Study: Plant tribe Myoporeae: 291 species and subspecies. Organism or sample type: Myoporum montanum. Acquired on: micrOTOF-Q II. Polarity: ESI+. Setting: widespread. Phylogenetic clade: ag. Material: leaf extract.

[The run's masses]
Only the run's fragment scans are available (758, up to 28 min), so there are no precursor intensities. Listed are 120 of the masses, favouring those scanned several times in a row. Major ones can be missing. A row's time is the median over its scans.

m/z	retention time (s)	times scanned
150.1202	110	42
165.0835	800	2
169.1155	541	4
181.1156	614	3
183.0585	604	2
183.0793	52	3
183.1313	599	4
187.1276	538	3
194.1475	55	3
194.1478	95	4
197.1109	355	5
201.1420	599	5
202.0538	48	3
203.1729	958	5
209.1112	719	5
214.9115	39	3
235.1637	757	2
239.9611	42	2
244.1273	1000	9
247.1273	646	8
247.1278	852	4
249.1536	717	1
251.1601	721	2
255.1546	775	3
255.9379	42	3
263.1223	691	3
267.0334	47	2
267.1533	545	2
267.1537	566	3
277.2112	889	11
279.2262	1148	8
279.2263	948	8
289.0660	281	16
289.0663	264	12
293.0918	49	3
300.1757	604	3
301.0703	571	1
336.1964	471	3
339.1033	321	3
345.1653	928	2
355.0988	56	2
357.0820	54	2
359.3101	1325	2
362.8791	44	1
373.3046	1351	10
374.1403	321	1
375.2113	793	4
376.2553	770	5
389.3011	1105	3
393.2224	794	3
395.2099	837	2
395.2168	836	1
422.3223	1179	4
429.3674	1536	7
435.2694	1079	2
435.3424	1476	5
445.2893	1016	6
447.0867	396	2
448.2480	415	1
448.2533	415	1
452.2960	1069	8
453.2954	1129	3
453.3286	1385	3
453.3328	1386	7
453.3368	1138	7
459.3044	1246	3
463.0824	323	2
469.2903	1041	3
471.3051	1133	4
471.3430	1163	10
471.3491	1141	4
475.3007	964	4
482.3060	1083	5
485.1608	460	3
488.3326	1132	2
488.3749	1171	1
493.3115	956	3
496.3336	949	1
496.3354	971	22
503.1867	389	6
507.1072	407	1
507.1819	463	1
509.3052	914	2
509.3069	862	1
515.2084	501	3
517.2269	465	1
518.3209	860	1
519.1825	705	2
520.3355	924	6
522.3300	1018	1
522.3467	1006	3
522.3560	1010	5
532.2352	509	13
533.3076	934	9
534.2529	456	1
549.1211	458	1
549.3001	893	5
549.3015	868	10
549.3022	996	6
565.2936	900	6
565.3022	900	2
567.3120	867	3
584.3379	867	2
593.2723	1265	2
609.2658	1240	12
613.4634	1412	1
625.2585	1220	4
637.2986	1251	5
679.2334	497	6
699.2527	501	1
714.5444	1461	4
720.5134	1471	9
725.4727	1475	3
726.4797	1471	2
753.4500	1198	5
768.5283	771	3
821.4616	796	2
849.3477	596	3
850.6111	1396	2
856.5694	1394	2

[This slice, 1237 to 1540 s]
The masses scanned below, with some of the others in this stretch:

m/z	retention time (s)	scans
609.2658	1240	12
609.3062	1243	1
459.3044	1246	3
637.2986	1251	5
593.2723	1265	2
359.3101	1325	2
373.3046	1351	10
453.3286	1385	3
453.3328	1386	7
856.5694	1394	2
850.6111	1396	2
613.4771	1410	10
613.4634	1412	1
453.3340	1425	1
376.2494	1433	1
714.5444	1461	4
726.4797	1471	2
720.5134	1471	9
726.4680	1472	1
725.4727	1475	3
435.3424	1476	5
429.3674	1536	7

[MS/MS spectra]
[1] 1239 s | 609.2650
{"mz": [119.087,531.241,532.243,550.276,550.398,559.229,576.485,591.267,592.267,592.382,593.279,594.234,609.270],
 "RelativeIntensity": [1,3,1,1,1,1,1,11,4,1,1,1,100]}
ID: Best ion formula, uncertain: C32H42NaO10+. A better scan would help confirm this.

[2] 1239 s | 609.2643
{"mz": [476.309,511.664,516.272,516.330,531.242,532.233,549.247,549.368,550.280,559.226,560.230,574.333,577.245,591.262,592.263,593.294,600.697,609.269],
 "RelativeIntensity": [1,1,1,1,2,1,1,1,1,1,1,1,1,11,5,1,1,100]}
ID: Best ion formula, uncertain: C32H42NaO10+. A better scan would help confirm this.
Peak formulas, by exact mass: 609.269 C32H42NaO10+ precursor | 591.262 C32H40NaO9+ (H2O lost) | 577.245 C31H38NaO9+ (CH4O lost) | 531.242 C32H35O7+

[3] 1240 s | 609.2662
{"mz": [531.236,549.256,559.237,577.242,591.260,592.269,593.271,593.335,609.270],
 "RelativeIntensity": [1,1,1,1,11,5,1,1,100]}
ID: Best ion formula, uncertain: C32H42NaO10+. A better scan would help confirm this.
Peak formulas, by exact mass: 609.270 C32H42NaO10+ precursor | 591.260 C32H40NaO9+ (H2O lost) | 577.242 C31H38NaO9+ (CH4O lost)

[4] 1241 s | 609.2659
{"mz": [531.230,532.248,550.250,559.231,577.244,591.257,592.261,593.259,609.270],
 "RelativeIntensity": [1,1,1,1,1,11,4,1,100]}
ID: Best ion formula, uncertain: C32H42NaO10+. A better scan would help confirm this.
Peak formulas, by exact mass: 609.270 C32H42NaO10+ precursor | 591.257 C32H40NaO9+ (H2O lost) | 577.244 C31H38NaO9+ (CH4O lost) | 531.230 C30H36NaO7+ (C2H6O3 lost)

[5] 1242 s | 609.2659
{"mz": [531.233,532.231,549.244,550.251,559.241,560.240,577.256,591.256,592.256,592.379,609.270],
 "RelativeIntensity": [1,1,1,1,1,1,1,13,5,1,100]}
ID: Best ion formula, uncertain: C32H42NaO10+. A better scan would help confirm this.
Peak formulas, by exact mass: 609.270 C32H42NaO10+ precursor | 591.256 C32H40NaO9+ (H2O lost)

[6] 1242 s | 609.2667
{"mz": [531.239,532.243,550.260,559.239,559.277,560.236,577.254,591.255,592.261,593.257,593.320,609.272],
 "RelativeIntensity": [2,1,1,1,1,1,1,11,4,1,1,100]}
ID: Best ion formula, uncertain: C32H42NaO10+. A better scan would help confirm this.
Peak formulas, by exact mass: 609.272 C32H42NaO10+ precursor | 591.255 C32H40NaO9+ (H2O lost)

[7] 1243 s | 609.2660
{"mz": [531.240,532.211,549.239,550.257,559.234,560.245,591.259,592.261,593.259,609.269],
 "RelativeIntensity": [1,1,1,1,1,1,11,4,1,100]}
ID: Best ion formula, uncertain: C32H42NaO10+. A better scan would help confirm this.
Peak formulas, by exact mass: 609.269 C32H42NaO10+ precursor | 591.259 C32H40NaO9+ (H2O lost) | 549.239 C30H38NaO8+ (C2H4O2 lost)

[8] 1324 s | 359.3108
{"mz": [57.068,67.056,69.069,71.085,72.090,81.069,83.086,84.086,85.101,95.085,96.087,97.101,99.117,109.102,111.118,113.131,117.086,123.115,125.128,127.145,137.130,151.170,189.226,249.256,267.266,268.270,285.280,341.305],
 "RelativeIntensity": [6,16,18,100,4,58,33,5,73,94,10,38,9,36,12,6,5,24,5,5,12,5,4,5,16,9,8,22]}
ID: A weak lead: MG 18:0, C21H42O4, [M+H]+. A better scan would help confirm this.
Peak formulas, by exact mass: 341.305 C21H41O3+ (H2O lost) | 285.280 C18H37O2+ (C3H6O2 lost) | 267.266 C18H35O+ (C3H8O3 lost) | 249.256 C18H33+ | 123.115 C9H15+ | 113.131 C8H17+ | 111.118 C8H15+ | 109.102 C8H13+ | 99.117 C7H15+ | 97.101 C7H13+ | 95.085 C7H11+ | 85.101 C6H13+ | 83.086 C6H11+ | 81.069 C6H9+ | 71.085 C5H11+ | 69.069 C5H9+ | 67.056 C5H7+ | 57.068 C4H9+

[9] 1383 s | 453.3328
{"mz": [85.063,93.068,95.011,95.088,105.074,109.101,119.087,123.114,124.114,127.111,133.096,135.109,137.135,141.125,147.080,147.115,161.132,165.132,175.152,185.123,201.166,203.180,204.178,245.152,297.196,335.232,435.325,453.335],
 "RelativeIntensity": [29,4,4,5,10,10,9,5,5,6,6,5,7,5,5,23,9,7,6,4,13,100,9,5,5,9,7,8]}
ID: Best ion formula, uncertain: C30H45O3+.
Peak formulas, by exact mass: 453.335 C30H45O3+ precursor | 435.325 C30H43O2+ (H2O lost) | 245.152 C16H21O2+ | 203.180 C15H23+ | 161.132 C12H17+ | 147.115 C11H15+ | 147.080 C10H11O+ | 127.111 C8H15O+ | 119.087 C9H11+ | 109.101 C8H13+ | 95.011 C5H3O2+ | 85.063 C5H9O+

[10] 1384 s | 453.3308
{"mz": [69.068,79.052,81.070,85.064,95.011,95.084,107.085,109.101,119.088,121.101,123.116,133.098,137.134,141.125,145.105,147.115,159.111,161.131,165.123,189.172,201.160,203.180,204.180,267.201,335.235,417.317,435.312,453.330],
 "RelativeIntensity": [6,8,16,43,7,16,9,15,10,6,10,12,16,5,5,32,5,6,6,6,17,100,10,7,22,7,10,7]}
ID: Best ion formula, uncertain: C30H45O3+. Another ion of the same compound would help confirm this.
Peak formulas, by exact mass: 417.317 C30H41O+ (2 H2O lost) | 335.235 C24H31O+ (C6H14O2 lost) | 203.180 C15H23+ | 161.131 C12H17+ | 147.115 C11H15+ | 137.134 C10H17+ | 123.116 C9H15+ | 121.101 C9H13+ | 109.101 C8H13+ | 107.085 C8H11+ | 95.084 C7H11+ | 95.011 C5H3O2+ | 85.064 C5H9O+ | 81.070 C6H9+ | 69.068 C5H9+

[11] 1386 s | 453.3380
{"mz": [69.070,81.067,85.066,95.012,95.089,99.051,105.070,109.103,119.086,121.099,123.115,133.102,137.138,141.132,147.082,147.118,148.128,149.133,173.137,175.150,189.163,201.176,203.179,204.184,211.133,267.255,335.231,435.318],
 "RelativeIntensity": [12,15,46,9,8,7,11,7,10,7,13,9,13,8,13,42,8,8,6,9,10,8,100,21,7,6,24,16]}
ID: Best ion formula, uncertain: C30H45O3+.
Peak formulas, by exact mass: 211.133 C12H19O3+ | 203.179 C15H23+ | 189.163 C14H21+ | 175.150 C13H19+ | 149.133 C11H17+ | 147.118 C11H15+ | 147.082 C10H11O+ | 133.102 C10H13+ | 119.086 C9H11+ | 109.103 C8H13+ | 105.070 C8H9+ | 95.012 C5H3O2+ | 85.066 C5H9O+ | 69.070 C5H9+

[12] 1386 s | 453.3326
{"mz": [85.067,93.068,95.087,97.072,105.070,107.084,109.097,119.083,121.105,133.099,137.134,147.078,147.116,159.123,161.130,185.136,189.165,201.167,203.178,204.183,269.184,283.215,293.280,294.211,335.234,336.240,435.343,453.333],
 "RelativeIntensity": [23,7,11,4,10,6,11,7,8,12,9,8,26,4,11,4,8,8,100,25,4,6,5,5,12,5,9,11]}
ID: Best ion formula, uncertain: C30H45O3+. Another ion of the same compound would help confirm this.
Peak formulas, by exact mass: 453.333 C30H45O3+ precursor | 335.234 C24H31O+ (C6H14O2 lost) | 203.178 C15H23+ | 189.165 C14H21+ | 161.130 C12H17+ | 147.116 C11H15+ | 147.078 C10H11O+ | 137.134 C10H17+ | 107.084 C8H11+ | 105.070 C8H9+ | 95.087 C7H11+

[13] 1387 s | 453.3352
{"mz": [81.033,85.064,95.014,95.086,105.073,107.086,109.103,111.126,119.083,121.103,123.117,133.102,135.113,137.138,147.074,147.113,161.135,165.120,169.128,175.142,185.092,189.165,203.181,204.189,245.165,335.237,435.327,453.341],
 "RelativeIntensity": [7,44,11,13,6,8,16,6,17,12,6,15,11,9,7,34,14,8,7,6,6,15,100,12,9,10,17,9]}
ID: Best ion formula, uncertain: C30H45O3+.
Peak formulas, by exact mass: 453.341 C30H45O3+ precursor | 435.327 C30H43O2+ (H2O lost) | 335.237 C24H31O+ (C6H14O2 lost) | 203.181 C15H23+ | 189.165 C14H21+ | 133.102 C10H13+ | 123.117 C9H15+ | 109.103 C8H13+ | 107.086 C8H11+ | 95.086 C7H11+ | 95.014 C5H3O2+ | 85.064 C5H9O+ | 81.033 C5H5O+

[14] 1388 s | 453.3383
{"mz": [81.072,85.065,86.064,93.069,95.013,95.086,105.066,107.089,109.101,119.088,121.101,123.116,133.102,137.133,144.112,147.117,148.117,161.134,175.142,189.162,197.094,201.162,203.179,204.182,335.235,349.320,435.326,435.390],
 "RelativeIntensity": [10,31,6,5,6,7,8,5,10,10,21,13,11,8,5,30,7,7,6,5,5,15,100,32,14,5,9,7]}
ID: Best ion formula, uncertain: C30H45O3+.
Peak formulas, by exact mass: 435.326 C30H43O2+ (H2O lost) | 335.235 C24H31O+ (C6H14O2 lost) | 203.179 C15H23+ | 201.162 C15H21+ | 197.094 C14H13O+ | 189.162 C14H21+ | 161.134 C12H17+ | 147.117 C11H15+ | 137.133 C10H17+ | 133.102 C10H13+ | 123.116 C9H15+ | 121.101 C9H13+ | 109.101 C8H13+ | 95.086 C7H11+ | 95.013 C5H3O2+ | 93.069 C7H9+ | 85.065 C5H9O+

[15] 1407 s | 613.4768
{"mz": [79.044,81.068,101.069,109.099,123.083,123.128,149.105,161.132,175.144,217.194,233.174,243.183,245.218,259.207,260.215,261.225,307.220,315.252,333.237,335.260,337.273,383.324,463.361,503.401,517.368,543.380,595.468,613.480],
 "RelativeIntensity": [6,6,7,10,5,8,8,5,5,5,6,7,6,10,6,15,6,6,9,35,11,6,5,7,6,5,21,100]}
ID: Best ion formula, uncertain: C39H65O5+.

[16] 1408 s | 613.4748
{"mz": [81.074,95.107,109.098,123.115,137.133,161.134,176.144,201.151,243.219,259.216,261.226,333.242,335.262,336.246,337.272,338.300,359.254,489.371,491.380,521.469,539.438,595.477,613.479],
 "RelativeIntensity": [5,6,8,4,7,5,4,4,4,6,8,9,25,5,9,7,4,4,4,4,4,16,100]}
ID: The ion is C39H65O5+. A better scan would help confirm this.

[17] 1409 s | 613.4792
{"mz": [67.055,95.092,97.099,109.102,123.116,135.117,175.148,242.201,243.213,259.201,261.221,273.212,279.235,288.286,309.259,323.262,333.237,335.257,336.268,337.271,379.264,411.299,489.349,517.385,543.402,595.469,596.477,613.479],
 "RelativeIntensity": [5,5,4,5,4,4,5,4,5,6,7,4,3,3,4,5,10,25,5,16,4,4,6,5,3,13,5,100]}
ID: C39H65O5+; most likely C39H64O5 as [M+H]+. No structure assigned.
Peak formulas, by exact mass: 613.479 C39H65O5+ precursor | 595.469 C39H63O4+ (H2O lost) | 543.402 C34H55O5+ (C5H10 lost) | 517.385 C32H53O5+ (C7H12 lost) | 337.271 C21H37O3+ | 335.257 C21H35O3+ | 309.259 C23H33+ | 261.221 C18H29O+ | 243.213 C18H27+ | 175.148 C13H19+ | 135.117 C10H15+ | 123.116 C9H15+ | 109.102 C8H13+ | 67.055 C5H7+

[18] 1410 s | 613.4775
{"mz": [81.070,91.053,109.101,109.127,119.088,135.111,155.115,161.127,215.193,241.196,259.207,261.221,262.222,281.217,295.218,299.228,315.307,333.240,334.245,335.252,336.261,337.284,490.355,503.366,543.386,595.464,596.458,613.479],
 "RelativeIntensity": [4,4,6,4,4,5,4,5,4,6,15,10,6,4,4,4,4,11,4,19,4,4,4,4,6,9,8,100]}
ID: Best ion formula, uncertain: C39H65O5+. A better scan would help confirm this.

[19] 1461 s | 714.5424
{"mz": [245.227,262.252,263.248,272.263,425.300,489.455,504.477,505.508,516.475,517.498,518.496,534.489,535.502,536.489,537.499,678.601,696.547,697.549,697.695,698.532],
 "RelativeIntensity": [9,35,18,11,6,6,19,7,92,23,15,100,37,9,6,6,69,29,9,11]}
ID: A weak lead: HexCer 34:2;O3, C40H75NO9, [M+H]+.
Peak formulas, by exact mass: 696.547 C40H74NO8+ (H2O lost) | 537.499 C38H65O+ | 535.502 C35H67O3+ (C5H9NO6 lost) | 534.489 C34H64NO3+ (C6H12O6 lost) | 518.496 C34H64NO2+ (C6H12O7 lost) | 517.498 C35H65O2+ (C5H11NO7 lost) | 516.475 C34H62NO2+ (C6H14O7 lost) | 504.477 C33H62NO2+ | 489.455 C29H61O5+ | 262.252 C18H32N+ | 245.227 C18H29+

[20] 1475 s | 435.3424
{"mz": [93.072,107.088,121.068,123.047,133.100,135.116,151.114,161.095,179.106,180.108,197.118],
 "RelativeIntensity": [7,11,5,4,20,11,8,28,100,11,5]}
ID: C27H47O4+; most likely C27H46O4 as [M+H]+. No structure assigned. A better scan would help confirm this.
Candidates for C27H46O4 [M+H]+, with the chance of each: 3-O-palmitoylloliolide, CCCCCCCCCCCCCCCC(=O)OC1CC(C)(C)C2=CC(=O)OC2(C)C1 (0.47) | not listed (0.53)
Peak formulas, by exact mass: 197.118 C11H17O3+ | 179.106 C11H15O2+ | 161.095 C11H13O+ | 135.116 C10H15+ | 133.100 C10H13+

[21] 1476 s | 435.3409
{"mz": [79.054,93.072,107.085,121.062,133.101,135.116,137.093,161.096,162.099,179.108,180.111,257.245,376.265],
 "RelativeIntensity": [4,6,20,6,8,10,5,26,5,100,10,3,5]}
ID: C27H47O4+; most likely C27H46O4 as [M+H]+. No structure assigned. A better scan would help confirm this.
Candidates for C27H46O4 [M+H]+, with the chance of each: 3-O-palmitoylloliolide, CCCCCCCCCCCCCCCC(=O)OC1CC(C)(C)C2=CC(=O)OC2(C)C1 (0.47) | not listed (0.53)
Peak formulas, by exact mass: 179.108 C11H15O2+ | 161.096 C11H13O+ | 135.116 C10H15+ | 133.101 C10H13+ | 107.085 C8H11+ | 93.072 C7H9+ | 79.054 C6H7+

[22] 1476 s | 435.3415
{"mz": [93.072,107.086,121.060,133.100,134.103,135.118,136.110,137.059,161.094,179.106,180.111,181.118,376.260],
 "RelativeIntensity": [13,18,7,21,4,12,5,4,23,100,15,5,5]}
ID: C27H47O4+; most likely C27H46O4 as [M+H]+. No structure assigned. A better scan would help confirm this.
Candidates for C27H46O4 [M+H]+, with the chance of each: 3-O-palmitoylloliolide, CCCCCCCCCCCCCCCC(=O)OC1CC(C)(C)C2=CC(=O)OC2(C)C1 (0.47) | not listed (0.53)
Peak formulas, by exact mass: 179.106 C11H15O2+ | 137.059 C8H9O2+ | 135.118 C10H15+ | 133.100 C10H13+ | 107.086 C8H11+ | 93.072 C7H9+

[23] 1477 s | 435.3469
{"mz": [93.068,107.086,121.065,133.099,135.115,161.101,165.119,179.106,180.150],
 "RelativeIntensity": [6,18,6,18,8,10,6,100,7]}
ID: [M+H]+ of C27H46O4; a weak lead is 3-O-palmitoylloliolide, CCCCCCCCCCCCCCCC(=O)OC1CC(C)(C)C2=CC(=O)OC2(C)C1 or something close to it.
Peak formulas, by exact mass: 179.106 C11H15O2+ | 135.115 C10H15+ | 121.065 C8H9O+ | 107.086 C8H11+ | 93.068 C7H9+

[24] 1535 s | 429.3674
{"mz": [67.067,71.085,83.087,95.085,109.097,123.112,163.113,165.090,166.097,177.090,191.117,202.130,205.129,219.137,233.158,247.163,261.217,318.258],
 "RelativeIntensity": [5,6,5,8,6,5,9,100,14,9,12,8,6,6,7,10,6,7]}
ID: Best ion formula, uncertain: C29H49O2+. A better scan would help confirm this.
Candidates for C29H48O2 [M+H]+, with the chance of each: Cc1c(C)c2c(c(C)c1O)C=CC(C)(CCCC(C)CCCC(C)CCCC(C)C)O2 (0.20) | C=C(C)C(CCC(C)CCCC(C)C)CCC1(C)CCc2c(C)c(O)c(C)c(C)c2O1 (0.03) | not listed (0.77)
Peak formulas, by exact mass: 219.137 C14H19O2+ | 177.090 C11H13O2+ | 165.090 C10H13O2+ | 163.113 C11H15O+ | 95.085 C7H11+ | 83.087 C6H11+ | 71.085 C5H11+

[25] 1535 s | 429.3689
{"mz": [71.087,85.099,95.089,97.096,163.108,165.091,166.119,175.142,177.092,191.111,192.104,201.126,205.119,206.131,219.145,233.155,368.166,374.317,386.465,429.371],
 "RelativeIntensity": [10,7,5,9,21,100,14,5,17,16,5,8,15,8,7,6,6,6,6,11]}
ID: The ion is C29H49O2+. Likely class: Prenol lipids.
Candidates for C29H48O2 [M+H]+, with the chance of each: Cc1c(C)c2c(c(C)c1O)CCC(C)(C=CCC(C)CCCC(C)CCCC(C)C)O2 (0.26) | not listed (0.74)
Peak formulas, by exact mass: 429.371 C29H49O2+ precursor | 233.155 C15H21O2+ (C14H28 lost) | 201.126 C14H17O+ | 177.092 C11H13O2+ | 165.091 C10H13O2+ | 71.087 C5H11+

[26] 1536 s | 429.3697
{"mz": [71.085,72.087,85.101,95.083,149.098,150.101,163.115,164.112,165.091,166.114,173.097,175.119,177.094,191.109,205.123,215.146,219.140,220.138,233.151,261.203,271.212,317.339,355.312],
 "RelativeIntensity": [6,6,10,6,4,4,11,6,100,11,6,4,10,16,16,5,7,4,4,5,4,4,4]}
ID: The ion is C29H49O2+. Likely class: Prenol lipids.
Candidates for C29H48O2 [M+H]+, with the chance of each: Cc1c(C)c2c(c(C)c1O)CCC(C)(C=CCC(C)CCCC(C)CCCC(C)C)O2 (0.26) | not listed (0.74)
Peak formulas, by exact mass: 233.151 C15H21O2+ (C14H28 lost) | 219.140 C14H19O2+ | 205.123 C13H17O2+ | 173.097 C12H13O+ | 165.091 C10H13O2+ | 85.101 C6H13+ | 71.085 C5H11+

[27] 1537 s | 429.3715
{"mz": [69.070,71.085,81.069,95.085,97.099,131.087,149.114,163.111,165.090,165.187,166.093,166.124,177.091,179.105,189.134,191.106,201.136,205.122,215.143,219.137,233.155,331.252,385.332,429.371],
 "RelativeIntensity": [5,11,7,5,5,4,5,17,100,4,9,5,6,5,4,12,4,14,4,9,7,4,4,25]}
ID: The ion is C29H49O2+. Likely class: Prenol lipids.
Candidates for C29H48O2 [M+H]+, with the chance of each: Cc1c(C)c2c(c(C)c1O)CCC(C)(C=CCC(C)CCCC(C)CCCC(C)C)O2 (0.26) | not listed (0.74)
Peak formulas, by exact mass: 429.371 C29H49O2+ precursor | 233.155 C15H21O2+ (C14H28 lost) | 219.137 C14H19O2+ | 215.143 C15H19O+ | 205.122 C13H17O2+ | 191.106 C12H15O2+ | 179.105 C11H15O2+ | 177.091 C11H13O2+ | 165.090 C10H13O2+ | 163.111 C11H15O+ | 95.085 C7H11+ | 81.069 C6H9+ | 71.085 C5H11+ | 69.070 C5H9+

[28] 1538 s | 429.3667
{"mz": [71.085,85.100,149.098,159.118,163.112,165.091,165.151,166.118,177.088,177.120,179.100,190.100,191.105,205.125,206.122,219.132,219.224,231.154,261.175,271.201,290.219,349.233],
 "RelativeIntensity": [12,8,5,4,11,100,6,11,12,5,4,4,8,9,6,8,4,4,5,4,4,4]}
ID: The ion is C29H49O2+. A better scan would help confirm this.
Candidates for C29H48O2 [M+H]+, with the chance of each: Cc1c(C)c2c(c(C)c1O)C=CC(C)(CCCC(C)CCCC(C)CCCC(C)C)O2 (0.22) | C=C(C)C(CCC(C)CCCC(C)C)CCC1(C)CCc2c(C)c(O)c(C)c(C)c2O1 (0.03) | not listed (0.75)
Peak formulas, by exact mass: 191.105 C12H15O2+ | 165.091 C10H13O2+ | 163.112 C11H15O+ | 159.118 C12H15+ | 149.098 C10H13O+ | 85.100 C6H13+ | 71.085 C5H11+

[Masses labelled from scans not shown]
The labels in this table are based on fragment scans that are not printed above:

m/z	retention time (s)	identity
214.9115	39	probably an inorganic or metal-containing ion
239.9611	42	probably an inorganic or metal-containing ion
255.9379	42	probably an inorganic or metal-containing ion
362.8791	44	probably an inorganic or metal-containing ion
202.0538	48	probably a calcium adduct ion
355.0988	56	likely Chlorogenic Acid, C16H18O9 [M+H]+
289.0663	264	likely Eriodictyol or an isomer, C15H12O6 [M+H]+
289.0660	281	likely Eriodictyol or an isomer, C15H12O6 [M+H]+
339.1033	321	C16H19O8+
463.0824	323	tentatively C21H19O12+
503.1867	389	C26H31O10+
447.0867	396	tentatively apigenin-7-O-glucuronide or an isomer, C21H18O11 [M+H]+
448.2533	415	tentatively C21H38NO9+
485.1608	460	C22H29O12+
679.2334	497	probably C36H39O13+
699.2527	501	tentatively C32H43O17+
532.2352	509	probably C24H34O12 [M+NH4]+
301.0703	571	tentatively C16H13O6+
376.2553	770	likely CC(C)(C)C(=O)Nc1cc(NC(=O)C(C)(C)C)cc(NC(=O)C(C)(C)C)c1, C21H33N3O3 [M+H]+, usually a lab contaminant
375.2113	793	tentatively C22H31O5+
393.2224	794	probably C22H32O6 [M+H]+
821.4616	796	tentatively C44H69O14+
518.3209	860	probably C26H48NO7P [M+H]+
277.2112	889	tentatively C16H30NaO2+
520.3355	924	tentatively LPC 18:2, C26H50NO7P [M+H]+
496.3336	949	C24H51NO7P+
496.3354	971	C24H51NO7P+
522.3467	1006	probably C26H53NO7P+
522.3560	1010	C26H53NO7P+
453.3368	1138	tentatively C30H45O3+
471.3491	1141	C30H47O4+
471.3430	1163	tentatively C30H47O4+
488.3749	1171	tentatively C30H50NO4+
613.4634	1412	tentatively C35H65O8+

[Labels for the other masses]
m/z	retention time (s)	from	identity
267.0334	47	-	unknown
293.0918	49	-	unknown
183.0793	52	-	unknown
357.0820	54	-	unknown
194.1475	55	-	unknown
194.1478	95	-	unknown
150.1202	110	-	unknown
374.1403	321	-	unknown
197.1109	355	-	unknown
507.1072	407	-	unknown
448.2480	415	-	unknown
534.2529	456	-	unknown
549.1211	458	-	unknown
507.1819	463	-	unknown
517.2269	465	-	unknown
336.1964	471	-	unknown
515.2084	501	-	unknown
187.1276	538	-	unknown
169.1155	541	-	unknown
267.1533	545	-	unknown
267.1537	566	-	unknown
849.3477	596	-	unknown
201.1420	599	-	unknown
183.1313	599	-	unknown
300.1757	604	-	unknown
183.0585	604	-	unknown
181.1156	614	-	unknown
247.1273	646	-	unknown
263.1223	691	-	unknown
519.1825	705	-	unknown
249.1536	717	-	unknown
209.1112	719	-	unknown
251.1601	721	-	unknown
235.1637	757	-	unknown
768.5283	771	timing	probably [2M+NH4]+ of the molecule that gives 376.2553 (C21H33N3O3), usually a lab contaminant
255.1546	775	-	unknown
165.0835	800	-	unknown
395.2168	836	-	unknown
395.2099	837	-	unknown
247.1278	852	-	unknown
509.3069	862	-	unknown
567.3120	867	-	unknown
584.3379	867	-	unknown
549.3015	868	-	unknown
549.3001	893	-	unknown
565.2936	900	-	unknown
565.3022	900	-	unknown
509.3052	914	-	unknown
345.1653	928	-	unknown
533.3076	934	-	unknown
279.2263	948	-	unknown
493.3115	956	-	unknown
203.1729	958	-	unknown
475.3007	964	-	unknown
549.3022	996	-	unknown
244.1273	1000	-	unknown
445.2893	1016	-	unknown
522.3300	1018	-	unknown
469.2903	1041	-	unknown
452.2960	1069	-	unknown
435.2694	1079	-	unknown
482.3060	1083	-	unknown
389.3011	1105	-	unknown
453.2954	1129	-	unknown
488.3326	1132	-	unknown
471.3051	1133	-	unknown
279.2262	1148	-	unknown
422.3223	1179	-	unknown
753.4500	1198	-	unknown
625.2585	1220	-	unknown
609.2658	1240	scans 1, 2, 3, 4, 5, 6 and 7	tentatively C32H42NaO10+
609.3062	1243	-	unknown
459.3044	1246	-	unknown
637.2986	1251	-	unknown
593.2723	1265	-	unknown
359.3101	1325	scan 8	tentatively MG 18:0, C21H42O4 [M+H]+
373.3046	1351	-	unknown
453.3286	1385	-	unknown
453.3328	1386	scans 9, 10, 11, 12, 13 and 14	tentatively C30H45O3+
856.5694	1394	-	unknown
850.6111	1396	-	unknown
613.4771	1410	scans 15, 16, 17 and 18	probably C39H64O5 [M+H]+
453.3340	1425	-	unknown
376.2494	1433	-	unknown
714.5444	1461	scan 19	tentatively HexCer 34:2;O3, C40H75NO9 [M+H]+
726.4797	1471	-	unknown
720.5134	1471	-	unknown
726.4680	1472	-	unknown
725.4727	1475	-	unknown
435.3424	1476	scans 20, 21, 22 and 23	tentatively 3-O-palmitoylloliolide or an isomer, C27H46O4 [M+H]+
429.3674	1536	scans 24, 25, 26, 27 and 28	tentatively C29H49O2+

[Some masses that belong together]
- At 770 s, 2 masses probably come from one molecule, likely CC(C)(C)C(=O)Nc1cc(NC(=O)C(C)(C)C)cc(NC(=O)C(C)(C)C)c1 (C21H33N3O3), usually a lab contaminant: 376.2553 [M+H]+ and 768.5283 [2M+NH4]+.